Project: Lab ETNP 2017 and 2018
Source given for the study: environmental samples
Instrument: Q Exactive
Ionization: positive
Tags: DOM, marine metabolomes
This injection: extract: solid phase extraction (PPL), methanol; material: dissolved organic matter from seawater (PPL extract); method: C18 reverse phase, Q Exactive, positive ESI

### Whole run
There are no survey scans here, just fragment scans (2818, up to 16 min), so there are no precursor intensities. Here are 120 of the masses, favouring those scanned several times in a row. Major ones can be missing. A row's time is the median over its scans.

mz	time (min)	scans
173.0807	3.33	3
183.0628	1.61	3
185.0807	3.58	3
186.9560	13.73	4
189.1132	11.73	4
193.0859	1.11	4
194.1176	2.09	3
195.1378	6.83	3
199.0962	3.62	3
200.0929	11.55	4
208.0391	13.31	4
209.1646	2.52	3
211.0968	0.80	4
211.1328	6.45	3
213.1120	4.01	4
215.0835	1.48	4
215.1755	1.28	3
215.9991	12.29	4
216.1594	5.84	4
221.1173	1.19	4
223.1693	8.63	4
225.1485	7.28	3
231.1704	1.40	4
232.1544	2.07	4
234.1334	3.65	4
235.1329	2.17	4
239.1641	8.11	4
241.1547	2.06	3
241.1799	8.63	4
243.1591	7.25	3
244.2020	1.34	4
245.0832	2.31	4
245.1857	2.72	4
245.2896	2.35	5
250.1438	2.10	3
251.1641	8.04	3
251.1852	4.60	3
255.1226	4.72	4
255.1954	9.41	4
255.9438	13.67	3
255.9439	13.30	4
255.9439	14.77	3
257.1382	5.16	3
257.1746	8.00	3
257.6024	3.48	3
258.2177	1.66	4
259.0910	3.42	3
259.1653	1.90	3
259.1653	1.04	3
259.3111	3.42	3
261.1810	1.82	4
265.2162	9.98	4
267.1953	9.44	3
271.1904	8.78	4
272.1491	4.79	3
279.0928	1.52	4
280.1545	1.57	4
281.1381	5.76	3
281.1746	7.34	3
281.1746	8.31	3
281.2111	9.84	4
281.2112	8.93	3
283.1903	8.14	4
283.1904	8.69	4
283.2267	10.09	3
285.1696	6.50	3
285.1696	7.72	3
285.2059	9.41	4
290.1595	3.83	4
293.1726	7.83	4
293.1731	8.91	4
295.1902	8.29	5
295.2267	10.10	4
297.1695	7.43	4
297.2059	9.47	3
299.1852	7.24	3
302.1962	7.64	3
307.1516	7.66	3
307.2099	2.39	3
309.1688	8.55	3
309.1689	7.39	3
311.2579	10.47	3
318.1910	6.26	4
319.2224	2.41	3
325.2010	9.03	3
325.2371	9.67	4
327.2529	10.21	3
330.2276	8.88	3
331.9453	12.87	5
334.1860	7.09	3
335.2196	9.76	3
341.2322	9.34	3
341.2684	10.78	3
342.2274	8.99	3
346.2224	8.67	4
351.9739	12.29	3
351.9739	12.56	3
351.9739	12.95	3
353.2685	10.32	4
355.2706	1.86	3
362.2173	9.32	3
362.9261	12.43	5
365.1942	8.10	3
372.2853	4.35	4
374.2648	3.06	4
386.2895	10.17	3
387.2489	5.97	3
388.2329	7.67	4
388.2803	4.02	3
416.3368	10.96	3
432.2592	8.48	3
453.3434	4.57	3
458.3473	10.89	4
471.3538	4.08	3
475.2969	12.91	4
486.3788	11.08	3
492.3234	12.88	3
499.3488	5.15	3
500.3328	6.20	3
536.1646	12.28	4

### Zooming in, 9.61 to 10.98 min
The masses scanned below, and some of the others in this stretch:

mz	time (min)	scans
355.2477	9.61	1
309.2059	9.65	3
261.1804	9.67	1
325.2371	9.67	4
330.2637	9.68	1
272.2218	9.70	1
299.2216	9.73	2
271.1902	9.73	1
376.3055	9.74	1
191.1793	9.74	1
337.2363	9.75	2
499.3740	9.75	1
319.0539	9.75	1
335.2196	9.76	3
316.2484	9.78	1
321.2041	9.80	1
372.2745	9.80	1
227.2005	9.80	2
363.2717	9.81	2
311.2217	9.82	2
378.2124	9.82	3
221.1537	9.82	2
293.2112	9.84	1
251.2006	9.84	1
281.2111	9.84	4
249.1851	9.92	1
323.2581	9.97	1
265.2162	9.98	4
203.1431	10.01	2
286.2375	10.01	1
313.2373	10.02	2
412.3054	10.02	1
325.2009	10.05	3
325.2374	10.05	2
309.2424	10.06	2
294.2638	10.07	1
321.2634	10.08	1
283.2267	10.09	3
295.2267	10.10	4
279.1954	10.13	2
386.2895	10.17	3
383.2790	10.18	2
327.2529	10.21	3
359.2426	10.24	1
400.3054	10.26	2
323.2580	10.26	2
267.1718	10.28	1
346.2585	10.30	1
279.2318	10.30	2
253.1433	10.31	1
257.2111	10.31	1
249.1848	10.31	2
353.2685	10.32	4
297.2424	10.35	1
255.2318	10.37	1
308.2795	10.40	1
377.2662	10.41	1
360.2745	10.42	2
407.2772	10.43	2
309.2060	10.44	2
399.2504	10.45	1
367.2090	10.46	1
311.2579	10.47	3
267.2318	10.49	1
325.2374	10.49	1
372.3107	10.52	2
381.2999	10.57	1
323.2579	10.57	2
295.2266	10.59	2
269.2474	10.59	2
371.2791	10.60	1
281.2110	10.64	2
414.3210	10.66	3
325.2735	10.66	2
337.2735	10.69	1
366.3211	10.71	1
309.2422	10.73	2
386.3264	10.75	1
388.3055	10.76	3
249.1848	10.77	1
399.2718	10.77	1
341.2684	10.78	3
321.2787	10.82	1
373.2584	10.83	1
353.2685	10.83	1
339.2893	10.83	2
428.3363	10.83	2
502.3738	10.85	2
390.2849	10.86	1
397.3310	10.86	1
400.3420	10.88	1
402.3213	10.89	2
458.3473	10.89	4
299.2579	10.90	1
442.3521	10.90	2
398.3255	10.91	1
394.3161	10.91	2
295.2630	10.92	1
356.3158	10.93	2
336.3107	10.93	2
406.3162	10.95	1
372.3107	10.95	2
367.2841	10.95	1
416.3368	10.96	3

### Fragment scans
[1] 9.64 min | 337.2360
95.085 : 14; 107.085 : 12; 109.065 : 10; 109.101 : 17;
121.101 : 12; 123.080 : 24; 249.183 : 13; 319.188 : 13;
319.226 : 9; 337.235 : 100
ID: The ion is C20H33O4+.
Assigned peaks: 95.085: C7H11+; 107.085: C8H11+; 109.065: C7H9O+; 109.101: C8H13+; 319.226: C20H31O3+ (loss of H2O); 337.235: precursor

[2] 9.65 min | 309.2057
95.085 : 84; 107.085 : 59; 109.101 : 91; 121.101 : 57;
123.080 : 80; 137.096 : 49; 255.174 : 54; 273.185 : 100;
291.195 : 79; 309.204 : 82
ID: The ion is C18H29O4+.
Assigned peaks: 95.085: C7H11+; 107.085: C8H11+; 109.101: C8H13+; 255.174: C18H23O+ (loss of 3 H2O); 273.185: C18H25O2+ (loss of 2 H2O); 291.195: C18H27O3+ (loss of H2O); 309.204: precursor

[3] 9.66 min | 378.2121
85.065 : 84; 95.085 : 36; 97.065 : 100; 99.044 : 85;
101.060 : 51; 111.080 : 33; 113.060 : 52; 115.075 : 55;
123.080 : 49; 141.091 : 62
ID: Ion formula probably C17H32NO8+.
Assigned peaks: 85.065: C5H9O+; 95.085: C7H11+; 97.065: C6H9O+; 99.044: C5H7O2+; 101.060: C5H9O2+; 111.080: C7H11O+; 113.060: C6H9O2+; 115.075: C6H11O2+; 141.091: C8H13O2+

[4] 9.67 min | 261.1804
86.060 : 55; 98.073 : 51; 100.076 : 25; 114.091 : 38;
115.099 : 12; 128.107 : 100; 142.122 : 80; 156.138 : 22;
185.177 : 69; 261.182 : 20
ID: Likely formula C12H24N2O4 ([M+H]+, ion C12H25N2O4+).
Assigned peaks: 86.060: C4H8NO+; 100.076: C5H10NO+; 114.091: C6H12NO+; 128.107: C7H14NO+; 142.122: C8H16NO+; 156.138: C9H18NO+; 261.182: precursor

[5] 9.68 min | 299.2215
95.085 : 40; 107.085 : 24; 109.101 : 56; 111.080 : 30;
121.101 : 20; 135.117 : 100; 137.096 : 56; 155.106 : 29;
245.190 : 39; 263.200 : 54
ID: The ion is C17H31O4+.
Assigned peaks: 95.085: C7H11+; 107.085: C8H11+; 109.101: C8H13+; 111.080: C7H11O+; 135.117: C10H15+; 155.106: C9H15O2+; 245.190: C17H25O+ (loss of 3 H2O); 263.200: C17H27O2+ (loss of 2 H2O)

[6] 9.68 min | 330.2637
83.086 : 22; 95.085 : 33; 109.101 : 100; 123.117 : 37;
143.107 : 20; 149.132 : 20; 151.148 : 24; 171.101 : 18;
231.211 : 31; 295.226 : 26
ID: Likely formula C18H32O4 ([M+NH4]+, ion C18H36NO4+).
Assigned peaks: 83.086: C6H11+; 95.085: C7H11+; 109.101: C8H13+; 123.117: C9H15+; 143.107: C8H15O2+; 149.132: C11H17+; 151.148: C11H19+; 171.101: C9H15O3+; 231.211: C17H27+; 295.226: C18H31O3+ (loss of H2O + NH3)

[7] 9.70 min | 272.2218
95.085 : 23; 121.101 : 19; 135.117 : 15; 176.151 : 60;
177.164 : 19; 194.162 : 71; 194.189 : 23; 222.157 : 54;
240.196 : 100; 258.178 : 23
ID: Ion formula probably C15H30NO3+.
Assigned peaks: 95.085: C7H11+; 135.117: C10H15+; 177.164: C13H21+; 194.189: C13H24N+ (loss of C2H6O3); 240.196: C14H26NO2+ (loss of CH4O)

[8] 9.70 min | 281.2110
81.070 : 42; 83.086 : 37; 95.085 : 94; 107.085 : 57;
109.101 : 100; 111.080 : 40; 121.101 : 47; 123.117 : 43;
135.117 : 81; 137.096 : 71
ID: The ion is C17H29O3+.
Assigned peaks: 81.070: C6H9+; 83.086: C6H11+; 95.085: C7H11+; 107.085: C8H11+; 109.101: C8H13+; 111.080: C7H11O+; 123.117: C9H15+; 135.117: C10H15+

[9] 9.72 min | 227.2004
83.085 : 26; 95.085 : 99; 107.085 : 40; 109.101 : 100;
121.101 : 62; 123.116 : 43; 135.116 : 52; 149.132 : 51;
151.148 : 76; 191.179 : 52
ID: The ion is C14H27O2+.
Assigned peaks: 83.085: C6H11+; 95.085: C7H11+; 107.085: C8H11+; 109.101: C8H13+; 123.116: C9H15+; 149.132: C11H17+; 151.148: C11H19+ (loss of C3H8O2); 191.179: C14H23+ (loss of 2 H2O)

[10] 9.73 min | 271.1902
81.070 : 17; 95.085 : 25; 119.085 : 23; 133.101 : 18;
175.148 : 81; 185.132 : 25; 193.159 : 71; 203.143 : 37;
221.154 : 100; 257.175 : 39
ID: A weak lead: FA 14:2;O2 methyl ester, C15H26O4, [M+H]+.
Assigned peaks: 81.070: C6H9+; 95.085: C7H11+; 119.085: C9H11+; 133.101: C10H13+; 175.148: C13H19+; 185.132: C14H17+; 193.159: C13H21O+ (loss of C2H6O3); 203.143: C14H19O+; 221.154: C14H21O2+; 257.175: C14H25O4+ (loss of CH2)

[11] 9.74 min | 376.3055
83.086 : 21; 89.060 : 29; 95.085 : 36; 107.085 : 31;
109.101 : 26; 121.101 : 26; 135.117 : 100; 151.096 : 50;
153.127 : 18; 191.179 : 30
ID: Likely formula C20H38O5 ([M+NH4]+, ion C20H42NO5+).
Assigned peaks: 83.086: C6H11+; 95.085: C7H11+; 107.085: C8H11+; 109.101: C8H13+; 135.117: C10H15+; 151.096: C6H15O4+; 153.127: C10H17O+; 191.179: C14H23+

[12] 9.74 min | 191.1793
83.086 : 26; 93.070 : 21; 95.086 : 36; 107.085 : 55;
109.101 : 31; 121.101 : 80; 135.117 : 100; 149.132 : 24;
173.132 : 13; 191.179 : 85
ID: The ion is C14H23+.
Assigned peaks: 83.086: C6H11+; 93.070: C7H9+ (loss of C7H14); 95.086: C7H11+ (loss of C7H12); 107.085: C8H11+ (loss of C6H12); 109.101: C8H13+ (loss of C6H10); 135.117: C10H15+ (loss of C4H8); 149.132: C11H17+ (loss of C3H6); 191.179: precursor

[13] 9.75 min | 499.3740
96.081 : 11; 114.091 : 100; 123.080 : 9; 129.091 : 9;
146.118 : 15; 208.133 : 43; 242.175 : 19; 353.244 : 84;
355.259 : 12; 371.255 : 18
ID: Likely formula C27H50N2O6 ([M+H]+, ion C27H51N2O6+).
Assigned peaks: 96.081: C6H10N+; 114.091: C6H12NO+; 129.091: C7H13O2+; 146.118: C7H16NO2+; 208.133: C12H18NO2+; 242.175: C13H24NO3+; 353.244: C19H33N2O4+; 355.259: C19H35N2O4+; 371.255: C19H35N2O5+

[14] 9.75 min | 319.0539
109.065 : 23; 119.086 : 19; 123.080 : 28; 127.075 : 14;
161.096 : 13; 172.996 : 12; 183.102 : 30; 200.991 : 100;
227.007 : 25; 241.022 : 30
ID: Likely formula C13H19BrO4 ([M+H]+, ion C13H20BrO4+).
Assigned peaks: 109.065: C7H9O+; 119.086: C9H11+; 127.075: C7H11O2+; 161.096: C11H13O+; 172.996: C7H10Br+; 183.102: C10H15O3+; 200.991: C8H10BrO+; 227.007: C10H12BrO+ (loss of C3H8O3); 241.022: C11H14BrO+ (loss of C2H6O3)

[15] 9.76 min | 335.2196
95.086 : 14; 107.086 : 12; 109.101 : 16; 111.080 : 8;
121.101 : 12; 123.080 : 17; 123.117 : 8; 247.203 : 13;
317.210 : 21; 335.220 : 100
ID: Elutes with scan 6, and the two masses fit one molecule, C18H32O4, as [M+NH4]+ there and [M+Na]+ here. That would make the ion C18H32NaO4+.
Assigned peaks: 95.086: C7H11+; 107.086: C8H11+; 109.101: C8H13+; 111.080: C7H11O+; 123.117: C9H15+; 247.203: C15H28NaO+ (loss of C3H4O3); 335.220: precursor

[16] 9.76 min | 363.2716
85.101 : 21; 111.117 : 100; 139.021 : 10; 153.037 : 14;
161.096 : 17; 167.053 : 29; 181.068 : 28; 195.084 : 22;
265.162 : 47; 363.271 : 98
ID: Ion formula probably C23H39OS+.
Assigned peaks: 85.101: C6H13+; 111.117: C8H15+; 139.021: C7H7OS+; 153.037: C8H9OS+; 161.096: C11H13O+; 167.053: C9H11OS+; 181.068: C10H13OS+; 195.084: C11H15OS+; 265.162: C16H25OS+ (loss of C7H14); 363.271: precursor

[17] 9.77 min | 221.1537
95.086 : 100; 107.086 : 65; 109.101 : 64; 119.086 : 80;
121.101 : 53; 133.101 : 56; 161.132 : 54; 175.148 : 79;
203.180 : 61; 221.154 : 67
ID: The ion is C14H21O2+.
Assigned peaks: 95.086: C7H11+; 107.086: C8H11+; 109.101: C8H13+; 119.086: C9H11+; 133.101: C10H13+ (loss of C4H8O2); 161.132: C12H17+ (loss of C2H4O2); 175.148: C13H19+ (loss of CH2O2); 221.154: precursor

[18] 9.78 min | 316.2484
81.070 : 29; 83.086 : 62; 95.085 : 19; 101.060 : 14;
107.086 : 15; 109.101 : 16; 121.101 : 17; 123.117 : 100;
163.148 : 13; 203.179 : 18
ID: The ion is C17H34NO4+.
Assigned peaks: 81.070: C6H9+; 83.086: C6H11+; 95.085: C7H11+; 101.060: C5H9O2+; 107.086: C8H11+; 109.101: C8H13+; 123.117: C9H15+; 163.148: C12H19+; 203.179: C15H23+

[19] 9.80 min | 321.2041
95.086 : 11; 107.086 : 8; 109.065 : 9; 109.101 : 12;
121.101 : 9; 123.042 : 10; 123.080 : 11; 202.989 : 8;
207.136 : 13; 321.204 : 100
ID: Fragments with one fitting formula: 109.101 C8H13+, 109.065 C7H9O+, 107.086 C8H11+, 95.086 C7H11+. Formula: undetermined. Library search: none.

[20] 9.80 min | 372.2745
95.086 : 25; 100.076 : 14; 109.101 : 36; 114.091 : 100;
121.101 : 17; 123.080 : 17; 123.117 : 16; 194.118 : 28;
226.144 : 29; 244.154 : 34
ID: Ion formula probably C20H38NO5+.
Assigned peaks: 95.086: C7H11+; 100.076: C5H10NO+; 109.101: C8H13+; 114.091: C6H12NO+; 123.117: C9H15+; 194.118: C11H16NO2+; 226.144: C12H20NO3+; 244.154: C12H22NO4+

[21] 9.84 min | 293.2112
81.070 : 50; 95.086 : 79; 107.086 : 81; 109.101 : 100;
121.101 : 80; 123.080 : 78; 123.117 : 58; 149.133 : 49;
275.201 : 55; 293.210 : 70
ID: The ion is C18H29O3+.
Assigned peaks: 81.070: C6H9+; 95.086: C7H11+; 107.086: C8H11+; 109.101: C8H13+; 123.117: C9H15+; 149.133: C11H17+; 275.201: C18H27O2+ (loss of H2O); 293.210: precursor

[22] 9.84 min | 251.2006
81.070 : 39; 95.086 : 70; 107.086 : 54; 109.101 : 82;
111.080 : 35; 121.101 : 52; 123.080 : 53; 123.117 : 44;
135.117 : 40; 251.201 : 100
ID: The ion is C16H27O2+.
Assigned peaks: 81.070: C6H9+; 95.086: C7H11+; 107.086: C8H11+; 109.101: C8H13+; 111.080: C7H11O+; 123.117: C9H15+; 135.117: C10H15+; 251.201: precursor

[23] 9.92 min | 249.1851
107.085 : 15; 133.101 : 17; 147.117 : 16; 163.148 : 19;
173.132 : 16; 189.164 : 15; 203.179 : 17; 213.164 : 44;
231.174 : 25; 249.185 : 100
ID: The ion is C16H25O2+.
Assigned peaks: 107.085: C8H11+; 133.101: C10H13+; 147.117: C11H15+; 163.148: C12H19+ (loss of C4H6O2); 173.132: C13H17+ (loss of C3H8O2); 189.164: C14H21+ (loss of C2H4O2); 203.179: C15H23+ (loss of CH2O2); 213.164: C16H21+ (loss of 2 H2O); 231.174: C16H23O+ (loss of H2O); 249.185: precursor

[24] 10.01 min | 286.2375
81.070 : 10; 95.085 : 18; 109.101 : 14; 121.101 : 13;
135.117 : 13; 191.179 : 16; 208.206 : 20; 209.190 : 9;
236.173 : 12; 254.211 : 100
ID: Likely formula C16H31NO3 ([M+H]+, ion C16H32NO3+).
Assigned peaks: 81.070: C6H9+; 95.085: C7H11+; 109.101: C8H13+; 135.117: C10H15+; 191.179: C14H23+; 208.206: C14H26N+ (loss of C2H6O3); 209.190: C14H25O+ (loss of C2H7NO2); 254.211: C15H28NO2+ (loss of CH4O)

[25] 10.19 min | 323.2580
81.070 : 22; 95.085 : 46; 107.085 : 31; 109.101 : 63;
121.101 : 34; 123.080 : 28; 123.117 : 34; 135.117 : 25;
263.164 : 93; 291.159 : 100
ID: The ion is C20H35O3+.
Assigned peaks: 81.070: C6H9+; 95.085: C7H11+; 107.085: C8H11+; 109.101: C8H13+; 123.117: C9H15+; 135.117: C10H15+

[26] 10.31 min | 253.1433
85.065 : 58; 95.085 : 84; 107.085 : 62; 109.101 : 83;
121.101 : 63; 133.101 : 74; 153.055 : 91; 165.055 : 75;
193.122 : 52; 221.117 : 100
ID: Likely formula C14H20O4 ([M+H]+, ion C14H21O4+).
Assigned peaks: 85.065: C5H9O+; 95.085: C7H11+; 107.085: C8H11+; 109.101: C8H13+; 133.101: C10H13+; 153.055: C8H9O3+; 165.055: C9H9O3+ (loss of C5H12O); 193.122: C12H17O2+ (loss of C2H4O2); 221.117: C13H17O3+ (loss of CH4O)

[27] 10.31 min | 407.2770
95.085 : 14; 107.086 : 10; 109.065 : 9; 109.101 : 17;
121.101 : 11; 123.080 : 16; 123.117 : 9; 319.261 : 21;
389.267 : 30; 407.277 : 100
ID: Likely formula C22H40O5 ([M+Na]+, ion C22H40NaO5+). Another ion of the same compound would help confirm this.
Assigned peaks: 95.085: C7H11+; 107.086: C8H11+; 109.065: C7H9O+; 109.101: C8H13+; 123.117: C9H15+; 319.261: C19H36NaO2+ (loss of C3H4O3); 389.267: C22H38NaO4+ (loss of H2O); 407.277: precursor

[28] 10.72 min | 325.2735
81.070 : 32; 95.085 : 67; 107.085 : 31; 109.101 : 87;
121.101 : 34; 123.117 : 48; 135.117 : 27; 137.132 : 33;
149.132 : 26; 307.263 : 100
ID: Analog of FA 20:2; mass difference +15.9949, +O. 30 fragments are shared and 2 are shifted. Ion C20H37O3+, neutral C20H36O3. The scaffold is a hypothesis.
Assigned peaks: 81.070: C6H9+; 95.085: C7H11+; 107.085: C8H11+; 109.101: C8H13+; 123.117: C9H15+; 135.117: C10H15+; 137.132: C10H17+; 149.132: C11H17+; 307.263: C20H35O2+ (loss of H2O)

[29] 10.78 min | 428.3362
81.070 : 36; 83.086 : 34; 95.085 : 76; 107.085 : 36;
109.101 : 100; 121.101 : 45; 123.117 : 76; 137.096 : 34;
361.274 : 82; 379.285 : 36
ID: The ion is C24H46NO5+.
Assigned peaks: 81.070: C6H9+; 83.086: C6H11+; 95.085: C7H11+; 107.085: C8H11+; 109.101: C8H13+; 123.117: C9H15+; 361.274: C23H37O3+; 379.285: C23H39O4+

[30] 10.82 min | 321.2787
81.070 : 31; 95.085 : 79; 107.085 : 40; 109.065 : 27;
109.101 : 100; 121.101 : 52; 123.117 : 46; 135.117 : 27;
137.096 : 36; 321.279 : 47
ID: The ion is C21H37O2+.
Assigned peaks: 81.070: C6H9+; 95.085: C7H11+; 107.085: C8H11+; 109.065: C7H9O+; 109.101: C8H13+; 123.117: C9H15+; 135.117: C10H15+; 321.279: precursor

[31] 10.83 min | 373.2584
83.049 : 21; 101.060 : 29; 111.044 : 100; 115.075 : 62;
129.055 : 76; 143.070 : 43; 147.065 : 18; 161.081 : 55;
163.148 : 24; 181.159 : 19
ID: Likely formula C20H36O6 ([M+H]+, ion C20H37O6+). Likely class: Fatty Acyls.
Assigned peaks: 83.049: C5H7O+; 101.060: C5H9O2+; 111.044: C6H7O2+; 115.075: C6H11O2+; 129.055: C6H9O3+; 143.070: C7H11O3+; 147.065: C6H11O4+; 161.081: C7H13O4+; 163.148: C12H19+; 181.159: C12H21O+

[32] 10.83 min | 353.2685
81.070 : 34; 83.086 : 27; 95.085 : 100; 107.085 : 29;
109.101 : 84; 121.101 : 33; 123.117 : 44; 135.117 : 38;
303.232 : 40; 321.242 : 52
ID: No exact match. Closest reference: FA 20:2 ([M+H]+ 309.2788), shifted by +43.9898 (+CO2). 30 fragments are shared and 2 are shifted. That gives C21H36O4 ([M+H]+). Treat the relationship as a lead only.
Assigned peaks: 81.070: C6H9+; 83.086: C6H11+; 95.085: C7H11+; 107.085: C8H11+; 109.101: C8H13+; 123.117: C9H15+; 135.117: C10H15+

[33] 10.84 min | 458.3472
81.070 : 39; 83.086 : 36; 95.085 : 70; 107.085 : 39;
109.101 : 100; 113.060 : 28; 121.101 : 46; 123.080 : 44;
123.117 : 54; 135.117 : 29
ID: Likely formula C25H44O6 ([M+NH4]+, ion C25H48NO6+).
Assigned peaks: 81.070: C6H9+; 83.086: C6H11+; 95.085: C7H11+; 107.085: C8H11+; 109.101: C8H13+; 113.060: C6H9O2+; 123.117: C9H15+; 135.117: C10H15+

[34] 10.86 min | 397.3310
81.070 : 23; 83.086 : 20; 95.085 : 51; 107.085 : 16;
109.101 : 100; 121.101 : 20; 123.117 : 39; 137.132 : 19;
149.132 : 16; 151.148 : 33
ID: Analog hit: FA 20:2 | [M+H]+ | delta +88.0524 | +C4H8O2. 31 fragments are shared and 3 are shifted. So [M+H]+ of C24H44O4. Treat the relationship as a lead only.
Assigned peaks: 81.070: C6H9+; 83.086: C6H11+; 95.085: C7H11+; 107.085: C8H11+; 109.101: C8H13+; 123.117: C9H15+; 137.132: C10H17+; 149.132: C11H17+; 151.148: C11H19+

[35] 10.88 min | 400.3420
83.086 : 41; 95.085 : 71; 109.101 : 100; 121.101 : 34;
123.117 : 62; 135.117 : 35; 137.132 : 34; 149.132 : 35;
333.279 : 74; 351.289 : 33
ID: Likely formula C23H42O4 ([M+NH4]+, ion C23H46NO4+).
Assigned peaks: 83.086: C6H11+; 95.085: C7H11+; 109.101: C8H13+; 123.117: C9H15+; 135.117: C10H15+; 137.132: C10H17+; 149.132: C11H17+; 333.279: C22H37O2+; 351.289: C22H39O3+

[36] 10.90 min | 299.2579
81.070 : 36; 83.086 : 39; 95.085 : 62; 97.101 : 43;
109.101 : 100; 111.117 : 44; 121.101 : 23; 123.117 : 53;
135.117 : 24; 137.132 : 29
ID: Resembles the [M+H]+ spectrum of FA 18:2 (m/z 281.2475); the precursor differs by +H2O. 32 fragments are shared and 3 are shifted. Ion formula C18H35O3+. The link is tentative.
Assigned peaks: 81.070: C6H9+; 83.086: C6H11+; 95.085: C7H11+; 97.101: C7H13+; 109.101: C8H13+; 111.117: C8H15+; 123.117: C9H15+; 135.117: C10H15+; 137.132: C10H17+

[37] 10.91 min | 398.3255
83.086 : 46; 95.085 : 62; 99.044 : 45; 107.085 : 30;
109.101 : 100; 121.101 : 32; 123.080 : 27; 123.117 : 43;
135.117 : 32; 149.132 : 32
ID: Likely formula C23H40O4 ([M+NH4]+, ion C23H44NO4+).
Assigned peaks: 83.086: C6H11+; 95.085: C7H11+; 99.044: C5H7O2+; 107.085: C8H11+; 109.101: C8H13+; 123.117: C9H15+; 135.117: C10H15+; 149.132: C11H17+

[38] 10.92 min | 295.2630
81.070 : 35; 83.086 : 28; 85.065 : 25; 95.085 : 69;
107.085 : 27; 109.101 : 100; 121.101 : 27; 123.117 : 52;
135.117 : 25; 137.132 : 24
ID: Likely formula C19H34O2 ([M+H]+, ion C19H35O2+).
Assigned peaks: 81.070: C6H9+; 83.086: C6H11+; 85.065: C5H9O+; 95.085: C7H11+; 107.085: C8H11+; 109.101: C8H13+; 123.117: C9H15+; 135.117: C10H15+; 137.132: C10H17+

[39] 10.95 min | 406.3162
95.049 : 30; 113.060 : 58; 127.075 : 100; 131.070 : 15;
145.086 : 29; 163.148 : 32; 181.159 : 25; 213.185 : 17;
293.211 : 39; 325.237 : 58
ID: Likely formula C21H40O6 ([M+NH4]+, ion C21H44NO6+). Likely class: Fatty Acyls.
Assigned peaks: 95.049: C6H7O+; 113.060: C6H9O2+; 127.075: C7H11O2+; 131.070: C6H11O3+; 145.086: C7H13O3+; 163.148: C12H19+; 181.159: C12H21O+; 213.185: C13H25O2+; 293.211: C18H29O3+; 325.237: C19H33O4+

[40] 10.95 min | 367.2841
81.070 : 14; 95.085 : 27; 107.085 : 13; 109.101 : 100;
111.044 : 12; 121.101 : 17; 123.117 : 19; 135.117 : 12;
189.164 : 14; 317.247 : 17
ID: The ion is C22H39O4+.
Assigned peaks: 81.070: C6H9+; 95.085: C7H11+; 107.085: C8H11+; 109.101: C8H13+; 111.044: C6H7O2+; 123.117: C9H15+; 135.117: C10H15+; 189.164: C14H21+; 317.247: C21H33O2+

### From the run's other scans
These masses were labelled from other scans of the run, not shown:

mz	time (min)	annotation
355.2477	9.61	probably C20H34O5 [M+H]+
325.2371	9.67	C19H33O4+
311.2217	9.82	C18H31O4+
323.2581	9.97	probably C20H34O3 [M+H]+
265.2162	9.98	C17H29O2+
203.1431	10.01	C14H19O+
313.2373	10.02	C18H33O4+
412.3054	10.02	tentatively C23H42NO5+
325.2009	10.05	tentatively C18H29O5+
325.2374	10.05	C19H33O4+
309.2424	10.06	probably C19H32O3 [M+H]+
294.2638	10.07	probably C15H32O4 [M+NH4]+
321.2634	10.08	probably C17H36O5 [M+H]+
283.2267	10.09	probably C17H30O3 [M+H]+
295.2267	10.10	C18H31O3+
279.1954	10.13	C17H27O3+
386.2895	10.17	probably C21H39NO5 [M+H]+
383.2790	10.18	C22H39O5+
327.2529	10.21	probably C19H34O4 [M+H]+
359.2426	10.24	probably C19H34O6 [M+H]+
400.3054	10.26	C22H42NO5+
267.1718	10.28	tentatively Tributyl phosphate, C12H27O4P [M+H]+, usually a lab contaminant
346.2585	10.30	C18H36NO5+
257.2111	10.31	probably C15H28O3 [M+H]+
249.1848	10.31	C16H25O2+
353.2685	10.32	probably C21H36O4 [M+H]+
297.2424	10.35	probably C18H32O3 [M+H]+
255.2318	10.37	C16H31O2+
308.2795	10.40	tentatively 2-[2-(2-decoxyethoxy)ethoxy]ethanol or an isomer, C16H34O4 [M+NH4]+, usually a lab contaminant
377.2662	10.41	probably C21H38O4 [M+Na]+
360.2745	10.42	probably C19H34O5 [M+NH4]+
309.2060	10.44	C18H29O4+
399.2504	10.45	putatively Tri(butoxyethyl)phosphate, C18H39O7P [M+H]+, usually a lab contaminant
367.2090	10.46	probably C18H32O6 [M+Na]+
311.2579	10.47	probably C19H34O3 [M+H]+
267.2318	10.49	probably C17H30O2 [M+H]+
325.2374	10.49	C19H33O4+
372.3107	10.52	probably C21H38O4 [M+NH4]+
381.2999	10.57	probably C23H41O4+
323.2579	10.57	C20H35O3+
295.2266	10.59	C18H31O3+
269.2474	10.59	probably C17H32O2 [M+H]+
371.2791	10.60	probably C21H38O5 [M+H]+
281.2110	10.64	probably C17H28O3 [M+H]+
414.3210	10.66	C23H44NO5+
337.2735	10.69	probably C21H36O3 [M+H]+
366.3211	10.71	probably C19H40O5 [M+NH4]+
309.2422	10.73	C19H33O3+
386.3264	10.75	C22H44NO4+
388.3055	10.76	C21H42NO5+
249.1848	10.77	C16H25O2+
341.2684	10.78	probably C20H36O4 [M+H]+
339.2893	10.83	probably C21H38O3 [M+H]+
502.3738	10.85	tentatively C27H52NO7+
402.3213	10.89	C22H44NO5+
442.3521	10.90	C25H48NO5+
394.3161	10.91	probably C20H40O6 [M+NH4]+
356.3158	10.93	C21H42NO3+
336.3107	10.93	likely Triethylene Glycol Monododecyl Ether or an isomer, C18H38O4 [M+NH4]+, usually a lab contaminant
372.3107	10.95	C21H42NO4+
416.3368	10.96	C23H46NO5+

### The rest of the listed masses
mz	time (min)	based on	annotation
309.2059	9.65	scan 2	C18H29O4+
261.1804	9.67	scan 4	probably C12H24N2O4 [M+H]+
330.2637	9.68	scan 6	probably C18H32O4 [M+NH4]+
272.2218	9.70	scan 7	tentatively C15H30NO3+
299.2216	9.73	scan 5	C17H31O4+
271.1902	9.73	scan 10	tentatively FA 14:2;O2 methyl ester, C15H26O4 [M+H]+
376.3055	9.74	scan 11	probably C20H38O5 [M+NH4]+
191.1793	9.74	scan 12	C14H23+
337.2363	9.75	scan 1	C20H33O4+
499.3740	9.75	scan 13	probably C27H50N2O6 [M+H]+
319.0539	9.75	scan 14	probably C13H19BrO4 [M+H]+
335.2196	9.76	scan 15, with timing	probably [M+Na]+ of the molecule that gives 330.2637 (C18H32O4)
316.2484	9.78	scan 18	C17H34NO4+
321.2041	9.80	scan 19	not assigned
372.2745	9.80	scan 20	tentatively C20H38NO5+
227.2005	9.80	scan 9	C14H27O2+
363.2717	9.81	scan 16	tentatively C23H39OS+
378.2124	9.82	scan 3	tentatively C17H32NO8+
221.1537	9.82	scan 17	C14H21O2+
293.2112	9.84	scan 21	C18H29O3+
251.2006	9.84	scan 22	C16H27O2+
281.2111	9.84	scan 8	C17H29O3+
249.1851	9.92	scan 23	C16H25O2+
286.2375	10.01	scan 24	probably C16H31NO3 [M+H]+
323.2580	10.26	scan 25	C20H35O3+
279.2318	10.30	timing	probably [M+H-H2O]+ of the molecule that gives 297.2424 (C18H32O3)
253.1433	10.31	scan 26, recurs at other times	probably C14H20O4 [M+H]+ (perhaps background, or a peak's tail)
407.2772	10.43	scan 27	probably C22H40O5 [M+Na]+
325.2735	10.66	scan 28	C20H37O3+
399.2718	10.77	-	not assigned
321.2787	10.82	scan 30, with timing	probably [M+H-H2O]+ of the molecule that gives 339.2893 (C21H38O3)
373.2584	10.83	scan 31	probably C20H36O6 [M+H]+
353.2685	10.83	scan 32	probably C21H36O4 [M+H]+
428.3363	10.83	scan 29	C24H46NO5+
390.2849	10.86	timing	probably [M+NH4]+ of the molecule that gives 373.2584 (C20H36O6)
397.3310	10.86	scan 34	probably C24H44O4 [M+H]+
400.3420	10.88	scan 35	probably C23H42O4 [M+NH4]+
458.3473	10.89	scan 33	probably C25H44O6 [M+NH4]+
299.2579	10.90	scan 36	C18H35O3+
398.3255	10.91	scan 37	probably C23H40O4 [M+NH4]+
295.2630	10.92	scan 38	probably C19H34O2 [M+H]+
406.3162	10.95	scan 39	probably C21H40O6 [M+NH4]+
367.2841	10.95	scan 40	C22H39O4+

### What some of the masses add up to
- At 9.68 min, 2 masses probably come from one molecule, C18H32O4: 330.2637 [M+NH4]+ and 335.2196 [M+Na]+.
- At 10.35 min, 2 masses probably come from one molecule, C18H32O3: 297.2424 [M+H]+ and 279.2318 [M+H-H2O]+.
- At 10.83 min, 2 masses probably come from one molecule, C20H36O6: 373.2584 [M+H]+ and 390.2849 [M+NH4]+.
- At 10.83 min, 2 masses probably come from one molecule, C21H38O3: 339.2893 [M+H]+ and 321.2787 [M+H-H2O]+.